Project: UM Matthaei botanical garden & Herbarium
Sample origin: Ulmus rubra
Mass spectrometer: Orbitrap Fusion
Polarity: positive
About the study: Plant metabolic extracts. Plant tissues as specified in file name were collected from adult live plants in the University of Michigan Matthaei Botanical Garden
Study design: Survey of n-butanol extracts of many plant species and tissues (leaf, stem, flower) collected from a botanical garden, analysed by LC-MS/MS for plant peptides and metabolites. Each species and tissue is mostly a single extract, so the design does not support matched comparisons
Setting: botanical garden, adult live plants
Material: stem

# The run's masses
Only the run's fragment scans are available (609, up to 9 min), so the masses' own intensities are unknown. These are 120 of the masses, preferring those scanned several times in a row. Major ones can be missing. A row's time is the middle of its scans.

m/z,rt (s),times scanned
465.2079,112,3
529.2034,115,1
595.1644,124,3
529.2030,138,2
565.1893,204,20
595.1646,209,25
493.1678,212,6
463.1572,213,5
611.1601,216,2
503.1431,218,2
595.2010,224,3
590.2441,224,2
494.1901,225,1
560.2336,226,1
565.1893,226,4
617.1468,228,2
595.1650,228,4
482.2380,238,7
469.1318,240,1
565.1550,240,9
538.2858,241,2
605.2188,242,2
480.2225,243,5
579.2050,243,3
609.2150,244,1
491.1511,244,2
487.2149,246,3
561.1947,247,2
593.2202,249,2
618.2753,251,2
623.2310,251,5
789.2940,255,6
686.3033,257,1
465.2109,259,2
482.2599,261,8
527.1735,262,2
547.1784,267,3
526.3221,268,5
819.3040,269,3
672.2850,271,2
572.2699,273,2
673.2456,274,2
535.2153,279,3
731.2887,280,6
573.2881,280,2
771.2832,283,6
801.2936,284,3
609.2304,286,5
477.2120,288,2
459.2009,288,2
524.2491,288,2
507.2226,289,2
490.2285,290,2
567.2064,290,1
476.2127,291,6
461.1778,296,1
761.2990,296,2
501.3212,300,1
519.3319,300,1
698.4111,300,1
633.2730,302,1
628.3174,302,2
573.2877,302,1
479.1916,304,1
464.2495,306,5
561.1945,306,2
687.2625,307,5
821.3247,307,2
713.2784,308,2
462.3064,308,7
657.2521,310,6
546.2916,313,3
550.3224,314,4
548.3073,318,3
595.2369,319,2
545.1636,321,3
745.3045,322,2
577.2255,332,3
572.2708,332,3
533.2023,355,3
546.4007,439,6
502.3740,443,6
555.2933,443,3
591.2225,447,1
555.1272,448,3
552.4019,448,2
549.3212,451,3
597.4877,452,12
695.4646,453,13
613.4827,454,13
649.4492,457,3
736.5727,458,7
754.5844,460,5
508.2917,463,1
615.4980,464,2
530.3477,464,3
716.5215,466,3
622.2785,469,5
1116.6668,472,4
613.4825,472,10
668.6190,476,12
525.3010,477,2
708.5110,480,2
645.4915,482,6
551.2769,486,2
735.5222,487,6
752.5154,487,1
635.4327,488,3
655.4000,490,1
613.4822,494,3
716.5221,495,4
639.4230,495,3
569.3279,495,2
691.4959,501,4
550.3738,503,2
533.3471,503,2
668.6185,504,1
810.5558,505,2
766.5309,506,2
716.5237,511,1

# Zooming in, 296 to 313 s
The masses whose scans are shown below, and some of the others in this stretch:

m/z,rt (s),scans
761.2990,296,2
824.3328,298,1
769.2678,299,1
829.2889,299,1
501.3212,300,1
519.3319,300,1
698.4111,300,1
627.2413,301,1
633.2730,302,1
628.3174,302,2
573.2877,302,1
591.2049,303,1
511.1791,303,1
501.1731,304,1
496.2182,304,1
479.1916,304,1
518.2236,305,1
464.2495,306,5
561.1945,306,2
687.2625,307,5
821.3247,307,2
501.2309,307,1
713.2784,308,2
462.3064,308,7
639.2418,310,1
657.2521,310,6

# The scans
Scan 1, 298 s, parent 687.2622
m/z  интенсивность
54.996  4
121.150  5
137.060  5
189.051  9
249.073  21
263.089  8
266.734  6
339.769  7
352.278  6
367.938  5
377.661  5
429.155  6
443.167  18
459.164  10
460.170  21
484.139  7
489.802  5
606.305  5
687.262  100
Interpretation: Ion formula probably C33H44NaO14+.
Annotated peaks:
  687.262 C33H44NaO14+ precursor
  460.170 C22H29NaO9+•
  443.167 C22H28NaO8+
  429.155 C23H25O8+
  352.278 C25H36O+•
  263.089 C12H16NaO5+
  249.073 C11H14NaO5+
  137.060 C8H9O2+

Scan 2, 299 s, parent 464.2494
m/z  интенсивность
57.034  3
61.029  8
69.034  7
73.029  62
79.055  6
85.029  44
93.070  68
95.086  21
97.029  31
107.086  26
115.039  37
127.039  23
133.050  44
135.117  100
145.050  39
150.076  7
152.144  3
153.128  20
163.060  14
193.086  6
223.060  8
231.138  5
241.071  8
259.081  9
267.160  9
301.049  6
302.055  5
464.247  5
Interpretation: Ion C21H38NO10+, likely [M+NH4]+ of C21H34O10; structure open. Class: Prenol lipids.
Annotated peaks:
  464.247 C21H38NO10+ precursor
  267.160 C15H23O4+
  259.081 C11H15O7+
  241.071 C11H13O6+
  231.138 C15H19O2+
  223.060 C11H11O5+
  193.086 C11H13O3+
  163.060 C6H11O5+
  153.128 C10H17O+
  150.076 C5H12NO4+
  145.050 C6H9O4+
  135.117 C10H15+
  133.050 C5H9O4+
  127.039 C6H7O3+
  115.039 C5H7O3+
  107.086 C8H11+
  97.029 C5H5O2+
  95.086 C7H11+
  93.070 C7H9+
  85.029 C4H5O2+
  79.055 C6H7+
  73.029 C3H5O2+
  69.034 C4H5O+
  61.029 C2H5O2+
Candidates for C21H34O10 [M+NH4]+, with the chance of each:
  0.07 CC1(C)C2CC=C(COC3OC(COC4OCC(O)(CO)C4O)C(O)C(O)C3O)C1C2
  0.06 CC1(C)C2CC=C(COC3OC(COC4OC(CO)C(O)C4O)C(O)C(O)C3O)C1C2
  0.06 CC1(C)C2C=C(COC3OC(COC4OCC(O)(CO)C4O)C(O)C(O)C3O)CC1C2
  0.05 CC1(C)C2CC=C(COC3OC(COC4OCC(O)C(O)C4O)C(O)C(O)C3O)C1C2
  0.76 not listed

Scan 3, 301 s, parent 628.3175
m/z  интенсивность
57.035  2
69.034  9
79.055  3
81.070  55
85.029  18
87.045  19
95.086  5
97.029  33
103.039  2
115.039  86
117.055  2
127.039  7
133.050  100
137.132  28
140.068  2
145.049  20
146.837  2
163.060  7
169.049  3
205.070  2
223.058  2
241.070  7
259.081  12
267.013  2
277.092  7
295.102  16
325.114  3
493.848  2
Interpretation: Ion C27H50NO15+, likely [M+NH4]+ of C27H46O15; structure open.
Annotated peaks:
  295.102 C11H19O9+
  277.092 C11H17O8+
  259.081 C11H15O7+
  241.070 C11H13O6+
  163.060 C6H11O5+
  145.049 C6H9O4+
  137.132 C10H17+
  133.050 C5H9O4+
  127.039 C6H7O3+
  115.039 C5H7O3+
  97.029 C5H5O2+
  95.086 C7H11+
  87.045 C4H7O2+
  85.029 C4H5O2+
  81.070 C6H9+
  69.034 C4H5O+

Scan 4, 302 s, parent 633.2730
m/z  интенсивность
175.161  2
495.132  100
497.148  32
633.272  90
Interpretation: Elutes with scan 3, and the two masses fit one molecule, C27H46O15, as [M+NH4]+ there and [M+Na]+ here. That would make the ion C27H46NaO15+.
Annotated peaks:
  633.272 C27H46NaO15+ precursor
  497.148 C17H30NaO15+
  495.132 C17H28NaO15+

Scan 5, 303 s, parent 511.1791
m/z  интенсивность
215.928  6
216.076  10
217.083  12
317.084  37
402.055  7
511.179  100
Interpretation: Ion C22H32NaO12+, likely [M+Na]+ of C22H32O12; structure open. Class: Organooxygen compounds.
Annotated peaks:
  511.179 C22H32NaO12+ precursor
  317.084 C11H18NaO9+
  217.083 C11H14NaO3+
  216.076 C11H13NaO3+•
Candidates for C22H32O12 [M+Na]+, with the chance of each:
  0.10 CC=Cc1cc(OC)c(OC2OC(COC3OCC(O)C(O)C3O)C(O)C(O)C2O)c(OC)c1
  0.90 not listed

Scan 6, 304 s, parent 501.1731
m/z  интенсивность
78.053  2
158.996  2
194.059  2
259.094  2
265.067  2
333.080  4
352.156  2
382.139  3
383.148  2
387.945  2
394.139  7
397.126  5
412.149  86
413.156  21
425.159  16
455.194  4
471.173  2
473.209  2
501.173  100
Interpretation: Ion C24H30NaO10+, likely [M+Na]+ of C24H30O10; structure open.
Annotated peaks:
  501.173 C24H30NaO10+ precursor
  413.156 C21H26NaO7+
  412.149 C21H25NaO7+•
  397.126 C20H22NaO7+
  333.080 C11H18NaO10+
Candidates for C24H30O10 [M+Na]+, with the chance of each:
  0.17 COc1cc(C2Oc3c(OC)cc(CCCO)cc3C2CO)cc(OC)c1OC(CO)C(=O)O (in silico)
  0.83 not listed

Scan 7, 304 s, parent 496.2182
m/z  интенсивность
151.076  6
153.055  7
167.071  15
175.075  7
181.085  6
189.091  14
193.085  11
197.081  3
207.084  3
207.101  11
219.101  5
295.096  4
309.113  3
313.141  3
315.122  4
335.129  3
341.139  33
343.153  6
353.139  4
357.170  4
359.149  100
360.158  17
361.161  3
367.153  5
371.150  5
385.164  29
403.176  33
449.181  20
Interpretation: Appears at about the same time as scan 6, and together they fit one molecule, C24H30O10, as [M+Na]+ there and [M+NH4]+ here. The ion is then C24H34NO10+.
Annotated peaks:
  449.181 C23H29O9+
  403.176 C22H27O7+
  385.164 C22H25O6+
  371.150 C21H23O6+
  367.153 C22H23O5+
  360.158 C20H24O6+•
  359.149 C20H23O6+
  357.170 C21H25O5+
  343.153 C20H23O5+
  315.122 C18H19O5+
  219.101 C13H15O3+
  207.101 C12H15O3+
  193.085 C11H13O3+
  189.091 C12H13O2+
  181.085 C10H13O3+
  175.075 C11H11O2+
  167.071 C9H11O3+
  153.055 C8H9O3+
  151.076 C9H11O2+

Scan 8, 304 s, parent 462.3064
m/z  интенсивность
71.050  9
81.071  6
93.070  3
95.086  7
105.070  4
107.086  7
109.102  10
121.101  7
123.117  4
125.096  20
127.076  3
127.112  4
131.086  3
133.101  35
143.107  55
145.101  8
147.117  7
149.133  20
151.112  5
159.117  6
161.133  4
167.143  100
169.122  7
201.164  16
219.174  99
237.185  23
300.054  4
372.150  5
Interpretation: Ion C23H44NO8+, likely [M+NH4]+ of C23H40O8; structure open.
Annotated peaks:
  237.185 C15H25O2+
  219.174 C15H23O+
  201.164 C15H21+
  169.122 C10H17O2+
  167.143 C11H19O+
  161.133 C12H17+
  159.117 C12H15+
  151.112 C10H15O+
  149.133 C11H17+
  147.117 C11H15+
  145.101 C11H13+
  143.107 C8H15O2+
  133.101 C10H13+
  125.096 C8H13O+
  123.117 C9H15+
  121.101 C9H13+
  109.102 C8H13+
  107.086 C8H11+
  95.086 C7H11+
  81.071 C6H9+
  71.050 C4H7O+

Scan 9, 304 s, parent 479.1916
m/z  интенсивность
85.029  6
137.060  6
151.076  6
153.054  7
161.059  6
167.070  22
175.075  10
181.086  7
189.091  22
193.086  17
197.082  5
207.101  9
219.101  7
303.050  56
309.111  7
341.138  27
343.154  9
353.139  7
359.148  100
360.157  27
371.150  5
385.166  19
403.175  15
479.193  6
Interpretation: Appears at about the same time as scan 6, and together they fit one molecule, C24H30O10, as [M+Na]+ there and [M+H]+ here. That would make the ion C24H31O10+.
Annotated peaks:
  479.193 C24H31O10+ precursor
  403.175 C22H27O7+
  385.166 C22H25O6+
  371.150 C21H23O6+
  360.157 C20H24O6+•
  359.148 C20H23O6+
  353.139 C21H21O5+
  343.154 C20H23O5+
  341.138 C20H21O5+
  303.050 C15H11O7+
  219.101 C13H15O3+
  207.101 C12H15O3+
  197.082 C10H13O4+
  193.086 C11H13O3+
  189.091 C12H13O2+
  181.086 C10H13O3+
  175.075 C11H11O2+
  167.070 C9H11O3+
  161.059 C10H9O2+
  153.054 C8H9O3+
  151.076 C9H11O2+
  137.060 C8H9O2+
  85.029 C4H5O2+

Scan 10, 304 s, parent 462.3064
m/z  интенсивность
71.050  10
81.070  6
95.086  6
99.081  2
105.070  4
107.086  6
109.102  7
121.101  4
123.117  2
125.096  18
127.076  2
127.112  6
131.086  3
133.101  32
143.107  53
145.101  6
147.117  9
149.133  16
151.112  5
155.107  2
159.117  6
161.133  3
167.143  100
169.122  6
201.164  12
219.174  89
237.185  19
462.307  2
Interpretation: Ion C23H44NO8+, likely [M+NH4]+ of C23H40O8; structure open.
Annotated peaks:
  462.307 C23H44NO8+ precursor
  237.185 C15H25O2+
  219.174 C15H23O+
  201.164 C15H21+
  169.122 C10H17O2+
  167.143 C11H19O+
  159.117 C12H15+
  151.112 C10H15O+
  149.133 C11H17+
  147.117 C11H15+
  145.101 C11H13+
  143.107 C8H15O2+
  133.101 C10H13+
  127.112 C8H15O+
  125.096 C8H13O+
  121.101 C9H13+
  109.102 C8H13+
  107.086 C8H11+
  95.086 C7H11+
  81.070 C6H9+
  71.050 C4H7O+

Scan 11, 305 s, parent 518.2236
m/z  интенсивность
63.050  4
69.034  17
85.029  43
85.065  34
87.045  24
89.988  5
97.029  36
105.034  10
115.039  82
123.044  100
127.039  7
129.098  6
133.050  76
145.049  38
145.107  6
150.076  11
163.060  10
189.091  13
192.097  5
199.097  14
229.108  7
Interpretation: Ion C23H36NO12+, likely [M+NH4]+ of C23H32O12; structure open.
Annotated peaks:
  229.108 C11H17O5+
  199.097 C10H15O4+
  189.091 C12H13O2+
  163.060 C6H11O5+
  150.076 C5H12NO4+
  145.049 C6H9O4+
  133.050 C5H9O4+
  127.039 C6H7O3+
  123.044 C7H7O2+
  115.039 C5H7O3+
  105.034 C7H5O+
  97.029 C5H5O2+
  87.045 C4H7O2+
  85.065 C5H9O+
  85.029 C4H5O2+
  69.034 C4H5O+

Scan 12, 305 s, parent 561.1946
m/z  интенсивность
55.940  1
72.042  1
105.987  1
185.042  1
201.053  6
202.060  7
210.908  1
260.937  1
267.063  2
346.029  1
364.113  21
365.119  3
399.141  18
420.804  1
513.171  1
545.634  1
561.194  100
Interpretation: Ion C26H34NaO12+, likely [M+Na]+ of C26H34O12; structure open. Class: Lignan glycosides.
Annotated peaks:
  561.194 C26H34NaO12+ precursor
  399.141 C20H24NaO7+
  365.119 C16H22NaO8+
  364.113 C16H21NaO8+•
  267.063 C14H12NaO4+
  202.060 C10H11NaO3+•
  201.053 C10H10NaO3+
  185.042 C6H10NaO5+
Candidates for C26H34O12 [M+Na]+, with the chance of each:
  0.17 Citrusin A, COc1cc(C=CCO)ccc1OC(CO)C(O)c1ccc(OC2OC(CO)C(O)C(O)C2O)c(OC)c1
  0.83 not listed

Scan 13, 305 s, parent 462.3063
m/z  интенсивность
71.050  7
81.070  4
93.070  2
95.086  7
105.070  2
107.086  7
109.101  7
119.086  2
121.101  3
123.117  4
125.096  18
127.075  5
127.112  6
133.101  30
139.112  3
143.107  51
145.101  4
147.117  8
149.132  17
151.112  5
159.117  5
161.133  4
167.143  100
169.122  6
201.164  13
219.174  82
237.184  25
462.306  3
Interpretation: Ion C23H44NO8+, likely [M+NH4]+ of C23H40O8; structure open.
Annotated peaks:
  462.306 C23H44NO8+ precursor
  237.184 C15H25O2+
  219.174 C15H23O+
  201.164 C15H21+
  169.122 C10H17O2+
  167.143 C11H19O+
  159.117 C12H15+
  151.112 C10H15O+
  149.132 C11H17+
  147.117 C11H15+
  145.101 C11H13+
  143.107 C8H15O2+
  133.101 C10H13+
  127.112 C8H15O+
  127.075 C7H11O2+
  125.096 C8H13O+
  109.101 C8H13+
  107.086 C8H11+
  95.086 C7H11+
  71.050 C4H7O+

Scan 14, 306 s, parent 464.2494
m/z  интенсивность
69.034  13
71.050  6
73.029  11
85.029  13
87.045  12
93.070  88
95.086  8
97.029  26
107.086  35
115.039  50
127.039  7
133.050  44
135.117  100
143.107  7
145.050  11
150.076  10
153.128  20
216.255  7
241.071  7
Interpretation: [M+NH4]+ of C21H34O10; a weak lead is CC1(C)C2CC=C(COC3OC(COC4OCC(O)C(O)C4O)C(O)C(O)C3O)C1C2 or something close to it. Class: Prenol lipids.
Annotated peaks:
  241.071 C11H13O6+
  153.128 C10H17O+
  150.076 C5H12NO4+
  145.050 C6H9O4+
  143.107 C8H15O2+
  135.117 C10H15+
  133.050 C5H9O4+
  127.039 C6H7O3+
  115.039 C5H7O3+
  107.086 C8H11+
  97.029 C5H5O2+
  95.086 C7H11+
  93.070 C7H9+
  87.045 C4H7O2+
  85.029 C4H5O2+
  73.029 C3H5O2+
  71.050 C4H7O+
  69.034 C4H5O+

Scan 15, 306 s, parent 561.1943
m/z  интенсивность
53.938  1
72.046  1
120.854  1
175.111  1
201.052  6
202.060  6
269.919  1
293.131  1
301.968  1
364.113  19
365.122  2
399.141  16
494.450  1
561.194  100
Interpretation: Ion C26H34NaO12+, likely [M+Na]+ of C26H34O12; structure open. Class: Lignan glycosides.
Annotated peaks:
  561.194 C26H34NaO12+ precursor
  399.141 C20H24NaO7+
  364.113 C16H21NaO8+•
  202.060 C10H11NaO3+•
  201.052 C10H10NaO3+
  175.111 C12H15O+
Candidates for C26H34O12 [M+Na]+, with the chance of each:
  0.17 Citrusin A, COc1cc(C=CCO)ccc1OC(CO)C(O)c1ccc(OC2OC(CO)C(O)C(O)C2O)c(OC)c1
  0.83 not listed

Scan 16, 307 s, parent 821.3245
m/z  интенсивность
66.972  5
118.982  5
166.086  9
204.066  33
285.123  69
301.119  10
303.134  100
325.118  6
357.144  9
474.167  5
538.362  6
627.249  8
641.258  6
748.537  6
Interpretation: Ion C41H49N4O14+, likely [M+H]+ of C41H48N4O14; structure open. Class: Tetrapyrroles and derivatives.
Annotated peaks:
  474.167 C26H24N3O6+
  357.144 C19H21N2O5+
  325.118 C18H17N2O4+
  303.134 C16H19N2O4+
  301.119 C16H17N2O4+
  285.123 C16H17N2O3+
  204.066 C11H10NO3+
  166.086 C9H12NO2+
Candidates, with the chance of each:
  0.10 COC(=O)C1C(=O)c2c([nH]c(Cc3[nH]c(C=O)c(C)c3CCOC3OC(CO)C(O)C(O)C3O)c2C)C1c1[nH]c(C=C2NC(=O)C(C3CO3)=C2C)c(C)c1CCC(=O)O as [M+H]+ (in silico)
  0.04 Ep-PxB-2, COC(=O)C1C(=O)c2c([nH]c(Cc3[nH]c(C=O)c(C)c3CCOC3OC(CO)C(O)C(O)C3O)c2C)C1c1[nH]c(C=C2NC(=O)C(C(O)CO)=C2C)c(C)c1CCC(=O)O as [M+H-H2O]+
  0.03 COC(=O)C1C(=O)c2c([nH]c(Cc3[nH]c(C=O)c(C)c3CCOC3OC(CO)C=C(O)C3O)c2C)C1c1[nH]c(C=C2NC(=O)C(C(O)CO)=C2C)c(C)c1CCC(=O)O as [M+H]+ (in silico)
  0.83 not listed

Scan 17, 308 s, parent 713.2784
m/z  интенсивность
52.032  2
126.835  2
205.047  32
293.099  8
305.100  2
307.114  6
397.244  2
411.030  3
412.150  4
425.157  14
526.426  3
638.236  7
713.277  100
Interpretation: Ion C35H46NaO14+, likely [M+Na]+ of C35H46O14; structure open.
Annotated peaks:
  713.277 C35H46NaO14+ precursor
  425.157 C22H26NaO7+
  397.244 C18H37O9+
  307.114 C14H20NaO6+
  305.100 C14H18NaO6+
  293.099 C13H18NaO6+
  205.047 C9H10NaO4+

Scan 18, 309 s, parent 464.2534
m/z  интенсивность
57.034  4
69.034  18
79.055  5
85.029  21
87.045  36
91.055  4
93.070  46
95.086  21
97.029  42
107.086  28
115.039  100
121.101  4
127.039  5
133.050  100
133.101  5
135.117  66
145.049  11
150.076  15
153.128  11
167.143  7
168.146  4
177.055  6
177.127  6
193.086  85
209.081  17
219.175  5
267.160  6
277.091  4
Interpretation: Fragments with one fitting formula: 153.128 C10H17O+, 135.117 C10H15+, 127.039 C6H7O3+, 115.039 C5H7O3+, 107.086 C8H11+, 97.029 C5H5O2+, 95.086 C7H11+, 93.070 C7H9+, 87.045 C4H7O2+, 85.029 C4H5O2+, 79.055 C6H7+, 69.034 C4H5O+. Ranked ion formulas (unconfirmed): C27H34N3O4+, score 0.12.

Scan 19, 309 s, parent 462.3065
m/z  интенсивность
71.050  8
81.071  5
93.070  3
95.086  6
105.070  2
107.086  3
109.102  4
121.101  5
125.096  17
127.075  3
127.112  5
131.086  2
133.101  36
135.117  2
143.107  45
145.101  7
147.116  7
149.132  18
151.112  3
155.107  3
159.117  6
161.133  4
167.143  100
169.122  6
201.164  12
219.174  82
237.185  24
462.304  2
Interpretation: Ion C23H44NO8+, likely [M+NH4]+ of C23H40O8; structure open.
Annotated peaks:
  462.304 C23H44NO8+ precursor
  237.185 C15H25O2+
  219.174 C15H23O+
  201.164 C15H21+
  169.122 C10H17O2+
  167.143 C11H19O+
  161.133 C12H17+
  159.117 C12H15+
  149.132 C11H17+
  147.116 C11H15+
  145.101 C11H13+
  143.107 C8H15O2+
  133.101 C10H13+
  127.112 C8H15O+
  125.096 C8H13O+
  121.101 C9H13+
  109.102 C8H13+
  95.086 C7H11+
  81.071 C6H9+
  71.050 C4H7O+

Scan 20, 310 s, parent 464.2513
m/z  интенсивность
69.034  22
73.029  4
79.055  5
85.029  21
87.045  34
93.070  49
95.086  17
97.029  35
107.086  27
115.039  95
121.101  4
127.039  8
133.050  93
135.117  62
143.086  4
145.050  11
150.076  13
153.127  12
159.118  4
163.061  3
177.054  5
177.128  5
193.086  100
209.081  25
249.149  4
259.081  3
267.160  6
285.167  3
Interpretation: Ion C21H38NO10+, likely [M+NH4]+ of C21H34O10; structure open. Class: Prenol lipids.
Annotated peaks:
  267.160 C15H23O4+
  209.081 C11H13O4+
  193.086 C11H13O3+
  177.128 C12H17O+
  177.054 C10H9O3+
  153.127 C10H17O+
  150.076 C5H12NO4+
  145.050 C6H9O4+
  135.117 C10H15+
  133.050 C5H9O4+
  127.039 C6H7O3+
  115.039 C5H7O3+
  107.086 C8H11+
  97.029 C5H5O2+
  95.086 C7H11+
  93.070 C7H9+
  87.045 C4H7O2+
  85.029 C4H5O2+
  79.055 C6H7+
  69.034 C4H5O+
Candidates for C21H34O10 [M+NH4]+, with the chance of each:
  0.07 CC1(C)C2CC=C(COC3OC(COC4OCC(O)(CO)C4O)C(O)C(O)C3O)C1C2
  0.06 CC1(C)C2CC=C(COC3OC(COC4OC(CO)C(O)C4O)C(O)C(O)C3O)C1C2
  0.06 CC1(C)C2C=C(COC3OC(COC4OCC(O)(CO)C4O)C(O)C(O)C3O)CC1C2
  0.05 CC1(C)C2CC=C(COC3OC(COC4OCC(O)C(O)C4O)C(O)C(O)C3O)C1C2
  0.76 not listed

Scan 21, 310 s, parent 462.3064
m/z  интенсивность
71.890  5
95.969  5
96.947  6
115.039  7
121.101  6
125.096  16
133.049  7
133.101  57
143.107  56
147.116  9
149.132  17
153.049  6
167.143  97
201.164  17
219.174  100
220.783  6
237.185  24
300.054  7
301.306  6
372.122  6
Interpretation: Ion C23H44NO8+, likely [M+NH4]+ of C23H40O8; structure open.
Annotated peaks:
  237.185 C15H25O2+
  219.174 C15H23O+
  201.164 C15H21+
  167.143 C11H19O+
  149.132 C11H17+
  147.116 C11H15+
  143.107 C8H15O2+
  133.101 C10H13+
  133.049 C5H9O4+
  125.096 C8H13O+
  121.101 C9H13+
  115.039 C5H7O3+

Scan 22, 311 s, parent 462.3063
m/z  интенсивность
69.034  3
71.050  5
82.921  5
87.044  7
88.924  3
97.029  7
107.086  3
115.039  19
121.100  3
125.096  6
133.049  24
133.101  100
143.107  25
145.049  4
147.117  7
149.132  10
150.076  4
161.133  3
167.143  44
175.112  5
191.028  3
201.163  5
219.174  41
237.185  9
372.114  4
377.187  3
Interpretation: Ion formula probably C23H44NO8+.
Annotated peaks:
  237.185 C15H25O2+
  219.174 C15H23O+
  201.163 C15H21+
  175.112 C12H15O+
  167.143 C11H19O+
  150.076 C5H12NO4+
  149.132 C11H17+
  147.117 C11H15+
  143.107 C8H15O2+
  133.101 C10H13+
  133.049 C5H9O4+
  125.096 C8H13O+
  115.039 C5H7O3+
  97.029 C5H5O2+
  87.044 C4H7O2+
  71.050 C4H7O+

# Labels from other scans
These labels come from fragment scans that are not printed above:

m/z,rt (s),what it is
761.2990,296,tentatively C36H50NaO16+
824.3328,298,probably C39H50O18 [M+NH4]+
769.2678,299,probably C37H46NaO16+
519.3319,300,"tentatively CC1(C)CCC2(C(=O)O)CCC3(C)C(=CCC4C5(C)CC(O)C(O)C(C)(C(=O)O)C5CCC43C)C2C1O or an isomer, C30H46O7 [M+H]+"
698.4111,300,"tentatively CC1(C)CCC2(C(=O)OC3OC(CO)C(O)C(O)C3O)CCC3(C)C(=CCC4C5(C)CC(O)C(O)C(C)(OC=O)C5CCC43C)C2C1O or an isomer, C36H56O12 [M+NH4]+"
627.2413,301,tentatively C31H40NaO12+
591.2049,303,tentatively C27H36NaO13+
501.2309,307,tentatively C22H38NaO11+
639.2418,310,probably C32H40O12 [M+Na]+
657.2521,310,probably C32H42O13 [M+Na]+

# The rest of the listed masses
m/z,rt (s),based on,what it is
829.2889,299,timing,probably [M+Na]+ of the molecule that gives 824.3328 (C39H50O18)
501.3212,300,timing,probably [M+H-H2O]+ of the molecule that gives 519.3319 (C30H46O7)
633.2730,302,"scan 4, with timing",probably [M+Na]+ of the molecule that gives 628.3174 (C27H46O15)
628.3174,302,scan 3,probably C27H46O15 [M+NH4]+
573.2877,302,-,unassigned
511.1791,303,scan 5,probably C22H32O12 [M+Na]+
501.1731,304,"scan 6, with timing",probably [M+Na]+ of the molecule that gives 496.2182 (C24H30O10)
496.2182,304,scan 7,probably C24H30O10 [M+NH4]+
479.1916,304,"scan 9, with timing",probably [M+H]+ of the molecule that gives 496.2182 (C24H30O10)
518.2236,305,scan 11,probably C23H32O12 [M+NH4]+
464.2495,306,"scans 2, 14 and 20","tentatively CC1(C)C2CC=C(COC3OC(COC4OCC(O)C(O)C4O)C(O)C(O)C3O)C1C2 or an isomer, C21H34O10 [M+NH4]+"
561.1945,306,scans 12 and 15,probably C26H34O12 [M+Na]+
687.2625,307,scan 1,tentatively C33H44NaO14+
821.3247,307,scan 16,probably C41H48N4O14 [M+H]+
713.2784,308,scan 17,probably C35H46O14 [M+Na]+
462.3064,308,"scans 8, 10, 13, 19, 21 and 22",probably C23H40O8 [M+NH4]+

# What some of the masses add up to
- At 298 s, 2 masses probably come from one molecule, C39H50O18: 824.3328 [M+NH4]+ and 829.2889 [M+Na]+.
- At 300 s, 2 masses probably come from one molecule, tentatively CC1(C)CCC2(C(=O)O)CCC3(C)C(=CCC4C5(C)CC(O)C(O)C(C)(C(=O)O)C5CCC43C)C2C1O or an isomer (C30H46O7): 519.3319 [M+H]+ and 501.3212 [M+H-H2O]+.
- At 302 s, 2 masses probably come from one molecule, C27H46O15: 628.3174 [M+NH4]+ and 633.2730 [M+Na]+.
- At 304 s, 3 masses probably come from one molecule, C24H30O10: 496.2182 [M+NH4]+, 479.1916 [M+H]+ and 501.1731 [M+Na]+.